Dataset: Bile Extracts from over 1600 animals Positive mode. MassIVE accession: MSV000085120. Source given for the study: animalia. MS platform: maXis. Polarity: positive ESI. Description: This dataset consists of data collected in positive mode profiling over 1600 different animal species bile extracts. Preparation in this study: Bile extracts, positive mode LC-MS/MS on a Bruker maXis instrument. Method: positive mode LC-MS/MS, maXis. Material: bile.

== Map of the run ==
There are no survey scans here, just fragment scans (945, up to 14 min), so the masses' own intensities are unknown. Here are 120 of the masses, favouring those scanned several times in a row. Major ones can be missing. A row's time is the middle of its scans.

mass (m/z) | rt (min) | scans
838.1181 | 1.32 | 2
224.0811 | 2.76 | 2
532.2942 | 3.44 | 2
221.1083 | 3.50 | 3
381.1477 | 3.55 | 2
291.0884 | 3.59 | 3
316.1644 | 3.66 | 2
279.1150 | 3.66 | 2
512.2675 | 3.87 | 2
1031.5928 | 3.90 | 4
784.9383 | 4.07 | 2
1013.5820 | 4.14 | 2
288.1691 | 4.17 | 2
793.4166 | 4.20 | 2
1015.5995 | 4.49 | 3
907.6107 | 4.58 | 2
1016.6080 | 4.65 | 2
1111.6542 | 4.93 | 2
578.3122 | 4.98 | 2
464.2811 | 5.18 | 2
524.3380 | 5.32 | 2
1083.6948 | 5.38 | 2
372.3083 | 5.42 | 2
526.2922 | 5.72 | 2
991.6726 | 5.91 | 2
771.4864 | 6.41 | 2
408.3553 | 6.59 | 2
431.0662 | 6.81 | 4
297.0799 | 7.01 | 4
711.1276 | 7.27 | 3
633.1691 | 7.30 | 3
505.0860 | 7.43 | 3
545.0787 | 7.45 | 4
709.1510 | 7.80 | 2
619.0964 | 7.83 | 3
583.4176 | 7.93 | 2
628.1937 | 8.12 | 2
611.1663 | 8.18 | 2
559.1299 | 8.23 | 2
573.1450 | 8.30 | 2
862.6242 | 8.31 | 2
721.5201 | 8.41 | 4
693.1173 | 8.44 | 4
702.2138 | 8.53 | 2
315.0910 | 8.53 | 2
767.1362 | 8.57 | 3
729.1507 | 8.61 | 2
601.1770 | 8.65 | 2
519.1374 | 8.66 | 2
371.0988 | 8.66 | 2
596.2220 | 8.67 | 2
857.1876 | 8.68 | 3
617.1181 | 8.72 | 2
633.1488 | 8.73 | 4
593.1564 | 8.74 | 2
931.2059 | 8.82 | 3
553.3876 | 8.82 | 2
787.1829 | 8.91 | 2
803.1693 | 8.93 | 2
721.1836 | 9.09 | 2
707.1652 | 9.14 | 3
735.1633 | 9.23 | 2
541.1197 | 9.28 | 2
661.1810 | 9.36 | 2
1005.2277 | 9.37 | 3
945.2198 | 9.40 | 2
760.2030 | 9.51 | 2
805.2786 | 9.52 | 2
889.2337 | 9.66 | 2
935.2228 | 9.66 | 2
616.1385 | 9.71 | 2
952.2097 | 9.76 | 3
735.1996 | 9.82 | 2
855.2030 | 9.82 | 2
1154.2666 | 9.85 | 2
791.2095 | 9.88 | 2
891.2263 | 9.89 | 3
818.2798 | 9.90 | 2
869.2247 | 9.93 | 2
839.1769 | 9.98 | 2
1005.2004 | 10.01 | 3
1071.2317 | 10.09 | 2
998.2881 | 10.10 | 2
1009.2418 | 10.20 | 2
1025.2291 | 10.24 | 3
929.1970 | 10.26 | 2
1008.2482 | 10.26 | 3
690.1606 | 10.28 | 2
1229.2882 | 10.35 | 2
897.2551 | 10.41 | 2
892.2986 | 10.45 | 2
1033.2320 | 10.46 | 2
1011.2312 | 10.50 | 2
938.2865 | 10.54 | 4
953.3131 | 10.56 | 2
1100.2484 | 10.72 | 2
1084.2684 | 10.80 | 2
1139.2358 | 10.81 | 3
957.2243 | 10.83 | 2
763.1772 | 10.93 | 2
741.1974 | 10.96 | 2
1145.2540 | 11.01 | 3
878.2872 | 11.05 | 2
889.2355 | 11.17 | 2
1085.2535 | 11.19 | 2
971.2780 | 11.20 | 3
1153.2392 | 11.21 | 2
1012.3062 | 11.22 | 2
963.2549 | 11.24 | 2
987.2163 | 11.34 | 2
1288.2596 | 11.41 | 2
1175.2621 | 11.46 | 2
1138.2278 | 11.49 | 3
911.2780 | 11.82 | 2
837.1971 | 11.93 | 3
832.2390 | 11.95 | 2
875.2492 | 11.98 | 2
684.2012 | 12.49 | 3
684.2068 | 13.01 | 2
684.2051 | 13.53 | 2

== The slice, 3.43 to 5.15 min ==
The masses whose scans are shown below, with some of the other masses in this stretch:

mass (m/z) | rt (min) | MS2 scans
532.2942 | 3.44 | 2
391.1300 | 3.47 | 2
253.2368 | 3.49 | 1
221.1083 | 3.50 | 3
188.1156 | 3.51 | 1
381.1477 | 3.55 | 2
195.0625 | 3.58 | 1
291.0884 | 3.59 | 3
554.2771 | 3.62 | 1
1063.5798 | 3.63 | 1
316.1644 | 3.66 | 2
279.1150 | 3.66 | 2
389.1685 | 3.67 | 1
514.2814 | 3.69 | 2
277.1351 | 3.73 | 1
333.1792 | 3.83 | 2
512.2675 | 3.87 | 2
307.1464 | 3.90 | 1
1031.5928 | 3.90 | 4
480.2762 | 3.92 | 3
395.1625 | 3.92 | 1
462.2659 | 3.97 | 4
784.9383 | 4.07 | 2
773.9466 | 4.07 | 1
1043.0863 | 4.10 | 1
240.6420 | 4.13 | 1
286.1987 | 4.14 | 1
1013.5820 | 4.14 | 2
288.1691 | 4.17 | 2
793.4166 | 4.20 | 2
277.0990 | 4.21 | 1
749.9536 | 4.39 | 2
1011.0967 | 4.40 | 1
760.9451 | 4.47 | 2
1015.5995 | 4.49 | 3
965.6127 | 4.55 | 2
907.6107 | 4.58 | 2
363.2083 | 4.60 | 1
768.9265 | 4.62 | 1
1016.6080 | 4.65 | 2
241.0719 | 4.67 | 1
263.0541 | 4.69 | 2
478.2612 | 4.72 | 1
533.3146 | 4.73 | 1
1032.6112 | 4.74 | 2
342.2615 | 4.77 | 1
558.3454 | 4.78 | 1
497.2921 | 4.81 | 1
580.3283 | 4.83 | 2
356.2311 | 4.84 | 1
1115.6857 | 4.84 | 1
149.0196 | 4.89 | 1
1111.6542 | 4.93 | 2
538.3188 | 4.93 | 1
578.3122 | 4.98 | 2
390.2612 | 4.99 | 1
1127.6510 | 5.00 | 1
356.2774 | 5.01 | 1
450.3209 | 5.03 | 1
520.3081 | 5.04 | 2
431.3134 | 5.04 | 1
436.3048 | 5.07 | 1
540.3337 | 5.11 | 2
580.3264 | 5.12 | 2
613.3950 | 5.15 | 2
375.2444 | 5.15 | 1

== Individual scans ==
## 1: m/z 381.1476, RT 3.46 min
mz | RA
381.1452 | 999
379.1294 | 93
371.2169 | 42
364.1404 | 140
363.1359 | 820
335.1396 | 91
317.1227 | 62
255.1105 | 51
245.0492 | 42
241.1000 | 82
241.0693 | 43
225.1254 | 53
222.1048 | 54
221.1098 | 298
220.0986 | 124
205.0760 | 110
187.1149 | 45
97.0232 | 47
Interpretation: Neutral losses: H2O to 363.1359. Formula candidates: C18H25N2O5S+, score 0.67. The first would be C18H24N2O5S as [M+H]+. Assuming C18H25N2O5S+: assigned ions: 363.1359 C18H23N2O4S+, 335.1396 C17H23N2O3S+, 255.1105 C15H15N2O2+, 245.0492 C10H13O5S+, 241.1000 C11H17N2O2S+, 241.0693 C15H13OS+, 221.1098 C12H17N2S+, 220.0986 C9H18NO3S+, 205.0760 C14H9N2+, 187.1149 C10H19OS+.

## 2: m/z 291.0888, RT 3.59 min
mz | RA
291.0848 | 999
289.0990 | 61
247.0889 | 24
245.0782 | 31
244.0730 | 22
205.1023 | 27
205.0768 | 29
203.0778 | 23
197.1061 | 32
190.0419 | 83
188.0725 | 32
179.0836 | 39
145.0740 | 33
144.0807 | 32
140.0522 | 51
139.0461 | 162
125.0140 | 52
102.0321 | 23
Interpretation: Small ions: 144.0807 C10H10N+.

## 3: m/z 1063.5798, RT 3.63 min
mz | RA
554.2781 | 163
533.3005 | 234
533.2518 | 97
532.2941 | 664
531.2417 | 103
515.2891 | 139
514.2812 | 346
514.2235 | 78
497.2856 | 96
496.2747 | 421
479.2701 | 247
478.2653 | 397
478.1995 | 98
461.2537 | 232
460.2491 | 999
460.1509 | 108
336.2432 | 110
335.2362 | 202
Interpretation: Composition C52H91N2O16S2+; not identified further. Estimated probability 0.94.

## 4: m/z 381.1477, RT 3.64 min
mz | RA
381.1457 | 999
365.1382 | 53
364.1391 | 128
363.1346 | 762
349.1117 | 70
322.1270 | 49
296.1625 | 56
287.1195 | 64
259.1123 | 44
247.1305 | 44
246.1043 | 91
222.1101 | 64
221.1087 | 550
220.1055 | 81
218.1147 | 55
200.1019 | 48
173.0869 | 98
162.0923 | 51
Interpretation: [M+H]+ of C18H24N2O5S; best candidate, uncertain: Amosulalol, COc1ccccc1OCCNCC(O)c1ccc(C)c(S(N)(=O)=O)c1. Estimated probability 0.58.
Ranked candidates for C18H24N2O5S [M+H]+:
  Amosulalol, COc1ccccc1OCCNCC(O)c1ccc(C)c(S(N)(=O)=O)c1 58%
  not listed 42%
Assigned peaks:
  162.0923 C10H12NO+
  287.1195 C16H19N2OS+ (C2H6O4 lost)
  363.1346 C18H23N2O4S+ (H2O lost)
  381.1457 C18H25N2O5S+ precursor

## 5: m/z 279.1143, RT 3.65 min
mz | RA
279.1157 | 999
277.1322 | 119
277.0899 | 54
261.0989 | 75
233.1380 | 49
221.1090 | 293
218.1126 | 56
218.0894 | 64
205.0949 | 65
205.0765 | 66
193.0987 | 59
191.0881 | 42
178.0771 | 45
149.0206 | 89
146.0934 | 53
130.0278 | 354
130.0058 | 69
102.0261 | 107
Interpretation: Not annotated.

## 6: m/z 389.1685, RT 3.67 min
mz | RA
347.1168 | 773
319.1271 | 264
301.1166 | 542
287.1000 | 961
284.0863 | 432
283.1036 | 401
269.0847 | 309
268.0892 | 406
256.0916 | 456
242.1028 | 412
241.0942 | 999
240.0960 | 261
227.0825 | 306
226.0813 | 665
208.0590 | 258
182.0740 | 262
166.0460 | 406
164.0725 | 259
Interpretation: Ion formula probably C20H25N2O6+. A better scan would help confirm this. Estimated probability 0.76.
Assigned peaks:
  208.0590 C10H10NO4+
  242.1028 C11H16NO5+
  287.1000 C15H15N2O4+
  301.1166 C16H17N2O4+ (C4H8O2 lost)
  319.1271 C16H19N2O5+ (C4H6O lost)

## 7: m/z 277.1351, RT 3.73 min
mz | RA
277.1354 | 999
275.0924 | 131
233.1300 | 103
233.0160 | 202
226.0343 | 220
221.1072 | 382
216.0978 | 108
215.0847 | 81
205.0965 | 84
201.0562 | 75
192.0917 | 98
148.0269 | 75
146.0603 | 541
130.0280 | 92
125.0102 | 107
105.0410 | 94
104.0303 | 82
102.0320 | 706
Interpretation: Not annotated.

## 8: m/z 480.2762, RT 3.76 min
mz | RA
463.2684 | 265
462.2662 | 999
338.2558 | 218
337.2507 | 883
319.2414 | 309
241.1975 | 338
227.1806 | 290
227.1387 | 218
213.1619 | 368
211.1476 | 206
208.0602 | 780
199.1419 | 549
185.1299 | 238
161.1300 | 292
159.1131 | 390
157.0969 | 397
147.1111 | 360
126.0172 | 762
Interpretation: Likely formula C26H41NO5S ([M+H]+, ion C26H42NO5S+). Estimated probability 0.71. Likely class: Steroids and steroid derivatives.
Assigned peaks:
  126.0172 C5H4NO3+
  208.0602 C10H10NO4+
  211.1476 C16H19+
  213.1619 C16H21+
  241.1975 C15H29S+
  319.2414 C24H31+
  337.2507 C24H33O+
  462.2662 C26H40NO4S+ (H2O lost)

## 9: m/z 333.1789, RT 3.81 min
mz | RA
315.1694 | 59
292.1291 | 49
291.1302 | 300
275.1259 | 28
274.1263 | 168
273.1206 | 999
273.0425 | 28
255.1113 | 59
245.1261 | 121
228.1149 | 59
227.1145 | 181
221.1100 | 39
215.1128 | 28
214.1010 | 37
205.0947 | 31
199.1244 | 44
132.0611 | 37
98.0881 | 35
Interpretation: Likely formula C18H24N2O4 ([M+H]+, ion C18H25N2O4+). Estimated probability 0.94.
Assigned peaks:
  199.1244 C13H15N2+
  245.1261 C14H17N2O2+ (C4H8O2 lost)
  255.1113 C15H15N2O2+
  273.1206 C15H17N2O3+ (C3H8O lost)
  315.1694 C18H23N2O3+ (H2O lost)

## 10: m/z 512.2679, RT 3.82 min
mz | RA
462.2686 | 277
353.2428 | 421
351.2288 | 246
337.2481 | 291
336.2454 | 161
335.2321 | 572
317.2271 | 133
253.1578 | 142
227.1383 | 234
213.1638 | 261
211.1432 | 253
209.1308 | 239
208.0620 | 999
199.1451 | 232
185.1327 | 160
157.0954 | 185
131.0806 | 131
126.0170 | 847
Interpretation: Likely formula C26H41NO7S ([M+H]+, ion C26H42NO7S+). Estimated probability 0.73. Likely class: Steroids and steroid derivatives. A better scan would help confirm this.
Ranked candidates for C26H41NO7S [M+H]+:
  CC(CCC(=O)NCCS(=O)(=O)O)C1CCC2C3C(=O)CC4CC(O)CCC4(C)C3CC(=O)C12C (in silico) 10%
  not listed 90%
Assigned peaks:
  126.0170 C5H4NO3+
  185.1327 C14H17+
  209.1308 C16H17+
  213.1638 C16H21+
  253.1578 C18H21O+
  351.2288 C24H31O2+

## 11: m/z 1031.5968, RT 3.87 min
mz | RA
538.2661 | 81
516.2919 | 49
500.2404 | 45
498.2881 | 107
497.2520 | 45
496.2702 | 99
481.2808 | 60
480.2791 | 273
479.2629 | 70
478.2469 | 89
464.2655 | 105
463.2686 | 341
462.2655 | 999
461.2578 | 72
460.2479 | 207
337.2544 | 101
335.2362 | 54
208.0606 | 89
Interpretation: Ion formula probably C52H91N2O14S2+. A better scan would help confirm this. Estimated probability 0.90.
Ranked candidates for C26H45NO7S [2M+H]+:
  Taurocholic acid, CC(CCC(=O)NCCS(=O)(=O)O)C1CCC2C3C(O)CC4CC(O)CCC4(C)C3CC(O)C12C 19%
  CC(CCC(=O)NCCS(=O)(=O)O)C1CCC2C3C(O)CC4CC(O)CCC4(C)C3C(O)CC12C 3%
  not listed 78%
Assigned peaks:
  208.0606 C10H10NO4+

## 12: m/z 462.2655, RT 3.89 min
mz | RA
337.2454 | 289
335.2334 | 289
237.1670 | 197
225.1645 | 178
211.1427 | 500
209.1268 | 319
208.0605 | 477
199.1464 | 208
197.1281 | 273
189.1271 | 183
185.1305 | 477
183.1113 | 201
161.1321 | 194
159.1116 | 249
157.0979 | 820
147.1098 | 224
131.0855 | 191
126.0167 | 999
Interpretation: Elutes with scan 8, and the two masses fit one molecule, C26H41NO5S, as [M+H]+ there and [M+H-H2O]+ here. The ion is then C26H40NO4S+.
Assigned peaks:
  131.0855 C10H11+
  161.1321 C12H17+
  185.1305 C14H17+
  189.1271 C13H17O+
  199.1464 C15H19+
  208.0605 C10H10NO4+
  225.1645 C17H21+
  237.1670 C15H25S+
  335.2334 C24H31O+

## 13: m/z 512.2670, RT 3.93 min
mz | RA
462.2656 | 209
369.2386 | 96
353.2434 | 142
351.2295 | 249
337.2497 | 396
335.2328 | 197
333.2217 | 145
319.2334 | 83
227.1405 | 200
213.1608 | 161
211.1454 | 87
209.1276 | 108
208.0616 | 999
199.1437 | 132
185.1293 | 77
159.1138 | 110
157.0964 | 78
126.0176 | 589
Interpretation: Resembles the [M+H-2H2O]+ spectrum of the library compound (CC(CCC(=O)NCCS(=O)(=O)O)C1C(O)CC2C3C(O)CC4CC(O)CCC4(C)C3CCC21C, m/z 480.2778); the precursor differs by +O2. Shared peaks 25, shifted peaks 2. That gives C26H42NO7S+. The scaffold is a hypothesis.
Assigned peaks:
  126.0176 C5H4NO3+
  227.1405 C16H19O+
  337.2497 C24H33O+
  351.2295 C24H31O2+
  369.2386 C24H33O3+

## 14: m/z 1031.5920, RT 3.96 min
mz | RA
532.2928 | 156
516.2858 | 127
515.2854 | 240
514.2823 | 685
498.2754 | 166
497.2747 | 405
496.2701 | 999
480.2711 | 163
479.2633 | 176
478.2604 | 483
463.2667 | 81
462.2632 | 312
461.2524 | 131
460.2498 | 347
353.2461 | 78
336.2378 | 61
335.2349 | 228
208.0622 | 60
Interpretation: Ion formula probably C52H91N2O14S2+. Estimated probability 0.69.
Assigned peaks:
  208.0622 C7H14NO4S+

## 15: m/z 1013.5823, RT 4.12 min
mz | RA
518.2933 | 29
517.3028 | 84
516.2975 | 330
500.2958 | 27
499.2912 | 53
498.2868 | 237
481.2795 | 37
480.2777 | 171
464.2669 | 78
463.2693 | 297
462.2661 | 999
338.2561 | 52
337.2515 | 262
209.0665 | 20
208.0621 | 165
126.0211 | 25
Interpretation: Ion formula probably C52H89N2O13S2+. Another ion of the same compound would help confirm this. Estimated probability 0.68.

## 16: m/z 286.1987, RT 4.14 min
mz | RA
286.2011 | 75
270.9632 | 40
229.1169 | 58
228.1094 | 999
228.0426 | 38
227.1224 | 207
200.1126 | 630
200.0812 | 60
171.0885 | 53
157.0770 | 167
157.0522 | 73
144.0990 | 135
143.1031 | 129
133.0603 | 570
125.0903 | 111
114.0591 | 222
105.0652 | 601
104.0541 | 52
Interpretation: Ion formula probably C15H28NO4+. A better scan would help confirm this. Some main peaks are unassigned, so the spectrum may be mixed.

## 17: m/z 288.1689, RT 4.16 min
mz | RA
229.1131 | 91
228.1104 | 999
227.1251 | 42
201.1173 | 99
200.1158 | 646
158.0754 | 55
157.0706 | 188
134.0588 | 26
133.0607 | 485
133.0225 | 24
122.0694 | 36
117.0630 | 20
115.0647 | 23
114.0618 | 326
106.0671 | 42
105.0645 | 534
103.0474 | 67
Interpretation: Composition C16H22N3O2+; not identified further. A better scan would help confirm this. Some main peaks are unassigned, so the spectrum may be mixed.

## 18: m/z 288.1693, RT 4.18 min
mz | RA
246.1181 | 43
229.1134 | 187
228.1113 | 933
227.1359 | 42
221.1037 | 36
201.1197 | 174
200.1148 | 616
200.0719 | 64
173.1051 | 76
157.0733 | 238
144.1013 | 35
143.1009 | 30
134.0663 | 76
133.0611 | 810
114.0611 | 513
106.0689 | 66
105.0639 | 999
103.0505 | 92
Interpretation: Composition C16H22N3O2+; not identified further. A better scan would help confirm this. Some main peaks are unassigned, so the spectrum may be mixed.

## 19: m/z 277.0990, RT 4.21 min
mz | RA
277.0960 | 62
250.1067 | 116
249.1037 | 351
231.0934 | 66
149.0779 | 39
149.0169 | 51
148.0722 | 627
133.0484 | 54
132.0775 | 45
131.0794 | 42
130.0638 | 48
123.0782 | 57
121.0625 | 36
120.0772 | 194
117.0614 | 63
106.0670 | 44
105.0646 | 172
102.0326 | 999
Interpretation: Likely formula C14H16N2O2S ([M+H]+, ion C14H17N2O2S+). Estimated probability 0.94. Likely class: Azolidines.
Assigned peaks:
  102.0326 C7H4N+
  105.0646 C3H9N2O2+
  130.0638 C9H8N+
  149.0169 C7H5N2S+
  231.0934 C13H15N2S+ (CH2O2 lost)
  249.1037 C13H17N2OS+ (CO lost)

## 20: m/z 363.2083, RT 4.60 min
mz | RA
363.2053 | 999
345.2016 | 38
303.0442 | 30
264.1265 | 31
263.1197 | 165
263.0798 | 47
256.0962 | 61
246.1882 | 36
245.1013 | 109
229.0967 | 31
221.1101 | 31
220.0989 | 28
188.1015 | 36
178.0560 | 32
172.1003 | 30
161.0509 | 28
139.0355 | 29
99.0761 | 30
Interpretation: Ion formula probably C23H32KO+. Another ion of the same compound would help confirm this.

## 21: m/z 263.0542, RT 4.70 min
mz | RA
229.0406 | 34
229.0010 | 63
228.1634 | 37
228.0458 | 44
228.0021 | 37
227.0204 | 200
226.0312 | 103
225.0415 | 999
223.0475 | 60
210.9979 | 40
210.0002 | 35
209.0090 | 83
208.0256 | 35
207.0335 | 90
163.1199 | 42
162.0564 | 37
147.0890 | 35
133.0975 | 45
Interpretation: Likely siloxane background ion. Estimated probability 0.95.

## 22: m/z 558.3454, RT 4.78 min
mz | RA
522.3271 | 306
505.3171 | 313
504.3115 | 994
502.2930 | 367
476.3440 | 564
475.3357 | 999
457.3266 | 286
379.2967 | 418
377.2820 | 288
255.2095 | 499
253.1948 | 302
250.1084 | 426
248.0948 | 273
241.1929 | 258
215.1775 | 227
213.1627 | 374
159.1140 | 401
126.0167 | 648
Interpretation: [M+H]+ of C29H51NO7S; a weak lead is CC(CCCC(C)C1CCC2C3C(O)CC4CC(O)CCC4(C)C3CC(O)C12C)C(=O)NCCS(=O)(=O)O or something close to it. Estimated probability 0.50.
Ranked candidates for C29H51NO7S [M+H]+:
  CC(CCCC(C)C1CCC2C3C(O)CC4CC(O)CCC4(C)C3CC(O)C12C)C(=O)NCCS(=O)(=O)O 39%
  not listed 61%
Assigned peaks:
  213.1627 C16H21+
  215.1775 C16H23+
  241.1929 C18H25+
  248.0948 C10H18NO4S+
  253.1948 C19H25+
  255.2095 C19H27+
  377.2820 C27H37O+
  379.2967 C27H39O+
  457.3266 C29H45O4+
  476.3440 C25H50NO5S+ (C4H2O2 lost)
  504.3115 C29H46NO4S+ (3 H2O lost)
  522.3271 C29H48NO5S+ (2 H2O lost)

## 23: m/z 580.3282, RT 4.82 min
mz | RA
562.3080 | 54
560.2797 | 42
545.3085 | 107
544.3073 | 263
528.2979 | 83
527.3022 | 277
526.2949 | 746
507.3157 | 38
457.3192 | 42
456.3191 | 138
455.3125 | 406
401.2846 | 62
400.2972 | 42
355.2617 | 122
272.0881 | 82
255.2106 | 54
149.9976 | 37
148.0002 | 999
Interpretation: Comes out with scan 22, and together they fit one molecule, C29H51NO7S, as [M+H]+ there and [M+Na]+ here. [M+Na]+ of C29H51NO7S; a weak lead is CC(CCCC(C)C1CCC2C3C(O)CC4CC(O)CCC4(C)C3CC(O)C12C)C(=O)NCCS(=O)(=O)O or something close to it. Estimated probability 0.51. Likely class: Steroids and steroid derivatives.
Ranked candidates for C29H51NO7S [M+Na]+:
  CC(CCCC(C)C1CCC2C3C(O)CC4CC(O)CCC4(C)C3CC(O)C12C)C(=O)NCCS(=O)(=O)O 17%
  CC(CCCC(C)C1C(O)CC2C3C(O)CC4CC(O)CCC4(C)C3CCC21C)C(=O)NCCS(=O)(=O)O (in silico) 7%
  not listed 76%
Assigned peaks:
  148.0002 C5H3NNaO3+
  255.2106 C19H27+

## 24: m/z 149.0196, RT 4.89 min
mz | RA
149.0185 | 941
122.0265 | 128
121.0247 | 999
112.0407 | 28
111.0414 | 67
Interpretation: Neutral losses: CO to 121.0247. Formula candidates: C3H5N2O5+, score 0.13.

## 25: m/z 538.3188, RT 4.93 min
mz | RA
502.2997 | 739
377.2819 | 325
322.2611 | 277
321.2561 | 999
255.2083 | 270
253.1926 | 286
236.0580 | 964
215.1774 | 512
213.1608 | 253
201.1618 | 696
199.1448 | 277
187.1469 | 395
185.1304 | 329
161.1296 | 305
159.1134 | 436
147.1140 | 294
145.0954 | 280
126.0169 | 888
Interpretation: Composition C29H48NO6S+; not identified further. Estimated probability 0.99. Likely class: Steroids and steroid derivatives.
Assigned peaks:
  126.0169 C5H4NO3+
  185.1304 C14H17+
  187.1469 C14H19+
  201.1618 C15H21+
  215.1774 C16H23+
  236.0580 C8H14NO5S+
  253.1926 C19H25+
  255.2083 C19H27+
  321.2561 C24H33+
  377.2819 C27H37O+
  502.2997 C29H44NO4S+ (2 H2O lost)

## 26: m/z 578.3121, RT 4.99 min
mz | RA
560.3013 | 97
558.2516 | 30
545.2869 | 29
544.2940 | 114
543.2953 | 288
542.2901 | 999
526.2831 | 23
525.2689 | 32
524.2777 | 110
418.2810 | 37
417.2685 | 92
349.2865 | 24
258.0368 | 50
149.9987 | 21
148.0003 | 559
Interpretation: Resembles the [M+Na]+ spectrum of Taurodeoxycholic acid (CC(CCC(=O)NCCS(=O)(=O)O)C1CCC2C3CCC4CC(O)CCC4(C)C3CC(O)C12C, m/z 522.2860); the precursor differs by +C3H4O. (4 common, 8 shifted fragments) So [M+Na]+ of C29H49NO7S. The link is tentative.
Assigned peaks:
  148.0003 C5H3NNaO3+
  149.9987 C5H5NNaOS+
  418.2810 C21H40NO7+
  560.3013 C29H47NNaO6S+ (H2O lost)

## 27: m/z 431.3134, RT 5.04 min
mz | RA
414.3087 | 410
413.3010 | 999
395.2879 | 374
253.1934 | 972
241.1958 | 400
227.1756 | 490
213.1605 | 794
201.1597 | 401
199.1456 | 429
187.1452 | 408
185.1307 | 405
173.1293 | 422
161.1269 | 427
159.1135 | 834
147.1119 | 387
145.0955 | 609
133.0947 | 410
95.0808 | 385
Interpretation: Composition C27H43O4+; not identified further. A better scan would help confirm this. Some main peaks are unassigned, so the spectrum may be mixed.

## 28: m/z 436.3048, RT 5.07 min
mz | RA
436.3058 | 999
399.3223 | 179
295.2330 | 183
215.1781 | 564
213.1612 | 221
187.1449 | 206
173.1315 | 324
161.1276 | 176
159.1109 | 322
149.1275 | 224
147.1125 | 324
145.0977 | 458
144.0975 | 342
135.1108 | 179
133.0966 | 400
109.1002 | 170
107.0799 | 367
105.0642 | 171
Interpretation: Ion formula probably C25H42NO5+. Another ion of the same compound would help confirm this. Some main peaks are unassigned, so the spectrum may be mixed.

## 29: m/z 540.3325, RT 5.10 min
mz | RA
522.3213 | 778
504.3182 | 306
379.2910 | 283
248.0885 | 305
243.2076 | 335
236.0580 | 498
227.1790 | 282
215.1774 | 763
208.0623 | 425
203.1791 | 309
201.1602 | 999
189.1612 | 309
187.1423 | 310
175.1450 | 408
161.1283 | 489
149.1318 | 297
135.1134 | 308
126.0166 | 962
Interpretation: Ion formula probably C29H50NO6S+. Estimated probability 0.78.
Assigned peaks:
  149.1318 C11H17+
  203.1791 C15H23+
  208.0623 C7H14NO4S+
  215.1774 C16H23+
  227.1790 C17H23+
  236.0580 C8H14NO5S+
  504.3182 C29H46NO4S+ (2 H2O lost)
  522.3213 C29H48NO5S+ (H2O lost)

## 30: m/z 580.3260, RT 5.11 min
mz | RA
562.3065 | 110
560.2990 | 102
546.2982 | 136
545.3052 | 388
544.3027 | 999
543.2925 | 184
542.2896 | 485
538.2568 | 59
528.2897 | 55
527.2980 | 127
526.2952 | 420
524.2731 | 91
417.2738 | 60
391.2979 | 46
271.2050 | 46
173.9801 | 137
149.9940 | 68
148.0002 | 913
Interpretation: [M+Na]+ of C29H51NO7S; a weak lead is CC(CCCC(C)C1CCC2C3C(O)CC4CC(O)CCC4(C)C3CC(O)C12C)C(=O)NCCS(=O)(=O)O or something close to it. Estimated probability 0.51. Likely class: Steroids and steroid derivatives.
Ranked candidates for C29H51NO7S [M+Na]+:
  CC(CCCC(C)C1CCC2C3C(O)CC4CC(O)CCC4(C)C3CC(O)C12C)C(=O)NCCS(=O)(=O)O 10%
  CC(CCCC(C)C1CCC2C3C(O)CC4CC(O)CC(O)C4(C)C3CCC12C)C(=O)NCCS(=O)(=O)O 5%
  not listed 85%
Assigned peaks:
  148.0002 C5H3NNaO3+

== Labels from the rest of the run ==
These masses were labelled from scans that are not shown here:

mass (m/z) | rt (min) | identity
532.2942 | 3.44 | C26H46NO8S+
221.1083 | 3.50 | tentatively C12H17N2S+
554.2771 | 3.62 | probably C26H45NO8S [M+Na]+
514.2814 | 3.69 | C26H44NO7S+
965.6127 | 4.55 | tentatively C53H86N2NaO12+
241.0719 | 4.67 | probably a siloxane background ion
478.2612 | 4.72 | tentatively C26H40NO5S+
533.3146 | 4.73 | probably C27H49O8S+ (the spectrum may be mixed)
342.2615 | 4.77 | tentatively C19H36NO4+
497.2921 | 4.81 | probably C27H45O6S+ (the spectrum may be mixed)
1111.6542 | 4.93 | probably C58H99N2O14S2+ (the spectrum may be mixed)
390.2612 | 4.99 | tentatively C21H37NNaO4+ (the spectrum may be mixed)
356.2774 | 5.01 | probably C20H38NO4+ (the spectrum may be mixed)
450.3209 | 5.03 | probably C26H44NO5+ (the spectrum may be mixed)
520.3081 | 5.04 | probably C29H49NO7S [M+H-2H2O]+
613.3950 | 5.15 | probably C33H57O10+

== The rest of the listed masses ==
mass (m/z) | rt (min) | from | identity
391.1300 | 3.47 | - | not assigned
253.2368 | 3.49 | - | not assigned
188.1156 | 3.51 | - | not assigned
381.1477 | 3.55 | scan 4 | tentatively Amosulalol, C18H24N2O5S [M+H]+
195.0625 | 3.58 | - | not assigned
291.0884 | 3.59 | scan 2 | not assigned
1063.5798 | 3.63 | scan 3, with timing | probably [2M+H]+ of the molecule that gives 554.2771 (C26H45NO8S)
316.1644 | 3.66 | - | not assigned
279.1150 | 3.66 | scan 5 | not assigned
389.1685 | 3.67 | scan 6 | tentatively C20H25N2O6+
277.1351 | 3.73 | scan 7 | not assigned
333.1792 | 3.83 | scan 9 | probably C18H24N2O4 [M+H]+
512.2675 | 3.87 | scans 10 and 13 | probably C26H41NO7S [M+H]+
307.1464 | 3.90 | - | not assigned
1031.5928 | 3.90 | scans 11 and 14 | tentatively C52H91N2O14S2+
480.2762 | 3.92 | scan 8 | probably C26H41NO5S [M+H]+
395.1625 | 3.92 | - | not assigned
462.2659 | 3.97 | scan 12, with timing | probably [M+H-H2O]+ of the molecule that gives 480.2762 (C26H41NO5S)
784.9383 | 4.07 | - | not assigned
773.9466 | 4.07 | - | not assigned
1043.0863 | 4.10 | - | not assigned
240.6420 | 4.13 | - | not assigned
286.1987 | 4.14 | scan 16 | tentatively C15H28NO4+ (the spectrum may be mixed)
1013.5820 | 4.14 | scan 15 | tentatively C52H89N2O13S2+
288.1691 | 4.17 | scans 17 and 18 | probably C16H22N3O2+ (the spectrum may be mixed)
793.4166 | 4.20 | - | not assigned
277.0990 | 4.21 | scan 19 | probably C14H16N2O2S [M+H]+
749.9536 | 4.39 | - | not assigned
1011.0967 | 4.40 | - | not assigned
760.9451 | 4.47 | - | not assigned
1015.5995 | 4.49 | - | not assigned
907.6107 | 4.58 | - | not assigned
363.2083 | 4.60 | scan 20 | tentatively C23H32KO+
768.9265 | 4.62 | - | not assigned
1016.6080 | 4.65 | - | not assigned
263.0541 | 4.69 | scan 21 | probably a siloxane background ion
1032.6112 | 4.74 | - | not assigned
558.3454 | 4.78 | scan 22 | tentatively CC(CCCC(C)C1CCC2C3C(O)CC4CC(O)CCC4(C)C3CC(O)C12C)C(=O)NCCS(=O)(=O)O or an isomer, C29H51NO7S [M+H]+
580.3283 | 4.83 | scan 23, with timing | probably [M+Na]+ of the molecule that gives 558.3454 (C29H51NO7S)
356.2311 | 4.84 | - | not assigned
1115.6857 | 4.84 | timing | probably [2M+H]+ of the molecule that gives 558.3454 (C29H51NO7S)
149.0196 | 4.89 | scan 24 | not assigned
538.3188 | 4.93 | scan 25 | C29H48NO6S+
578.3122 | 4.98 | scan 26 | probably C29H49NO7S [M+Na]+
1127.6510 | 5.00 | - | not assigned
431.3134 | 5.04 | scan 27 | probably C27H43O4+ (the spectrum may be mixed)
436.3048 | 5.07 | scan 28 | tentatively C25H42NO5+ (the spectrum may be mixed)
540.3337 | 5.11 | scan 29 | tentatively C29H50NO6S+
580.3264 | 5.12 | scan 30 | tentatively CC(CCCC(C)C1CCC2C3C(O)CC4CC(O)CCC4(C)C3CC(O)C12C)C(=O)NCCS(=O)(=O)O or an isomer, C29H51NO7S [M+Na]+
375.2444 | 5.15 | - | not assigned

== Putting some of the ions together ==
- At 3.62 min, 2 masses probably come from one molecule, C26H45NO8S: 554.2771 [M+Na]+ and 1063.5798 [2M+H]+.
- At 3.92 min, 2 masses probably come from one molecule, C26H41NO5S: 480.2762 [M+H]+ and 462.2659 [M+H-H2O]+.
- At 4.78 min, 3 masses probably come from one molecule, tentatively CC(CCCC(C)C1CCC2C3C(O)CC4CC(O)CCC4(C)C3CC(O)C12C)C(=O)NCCS(=O)(=O)O or an isomer (C29H51NO7S): 558.3454 [M+H]+, 580.3283 [M+Na]+ and 1115.6857 [2M+H]+.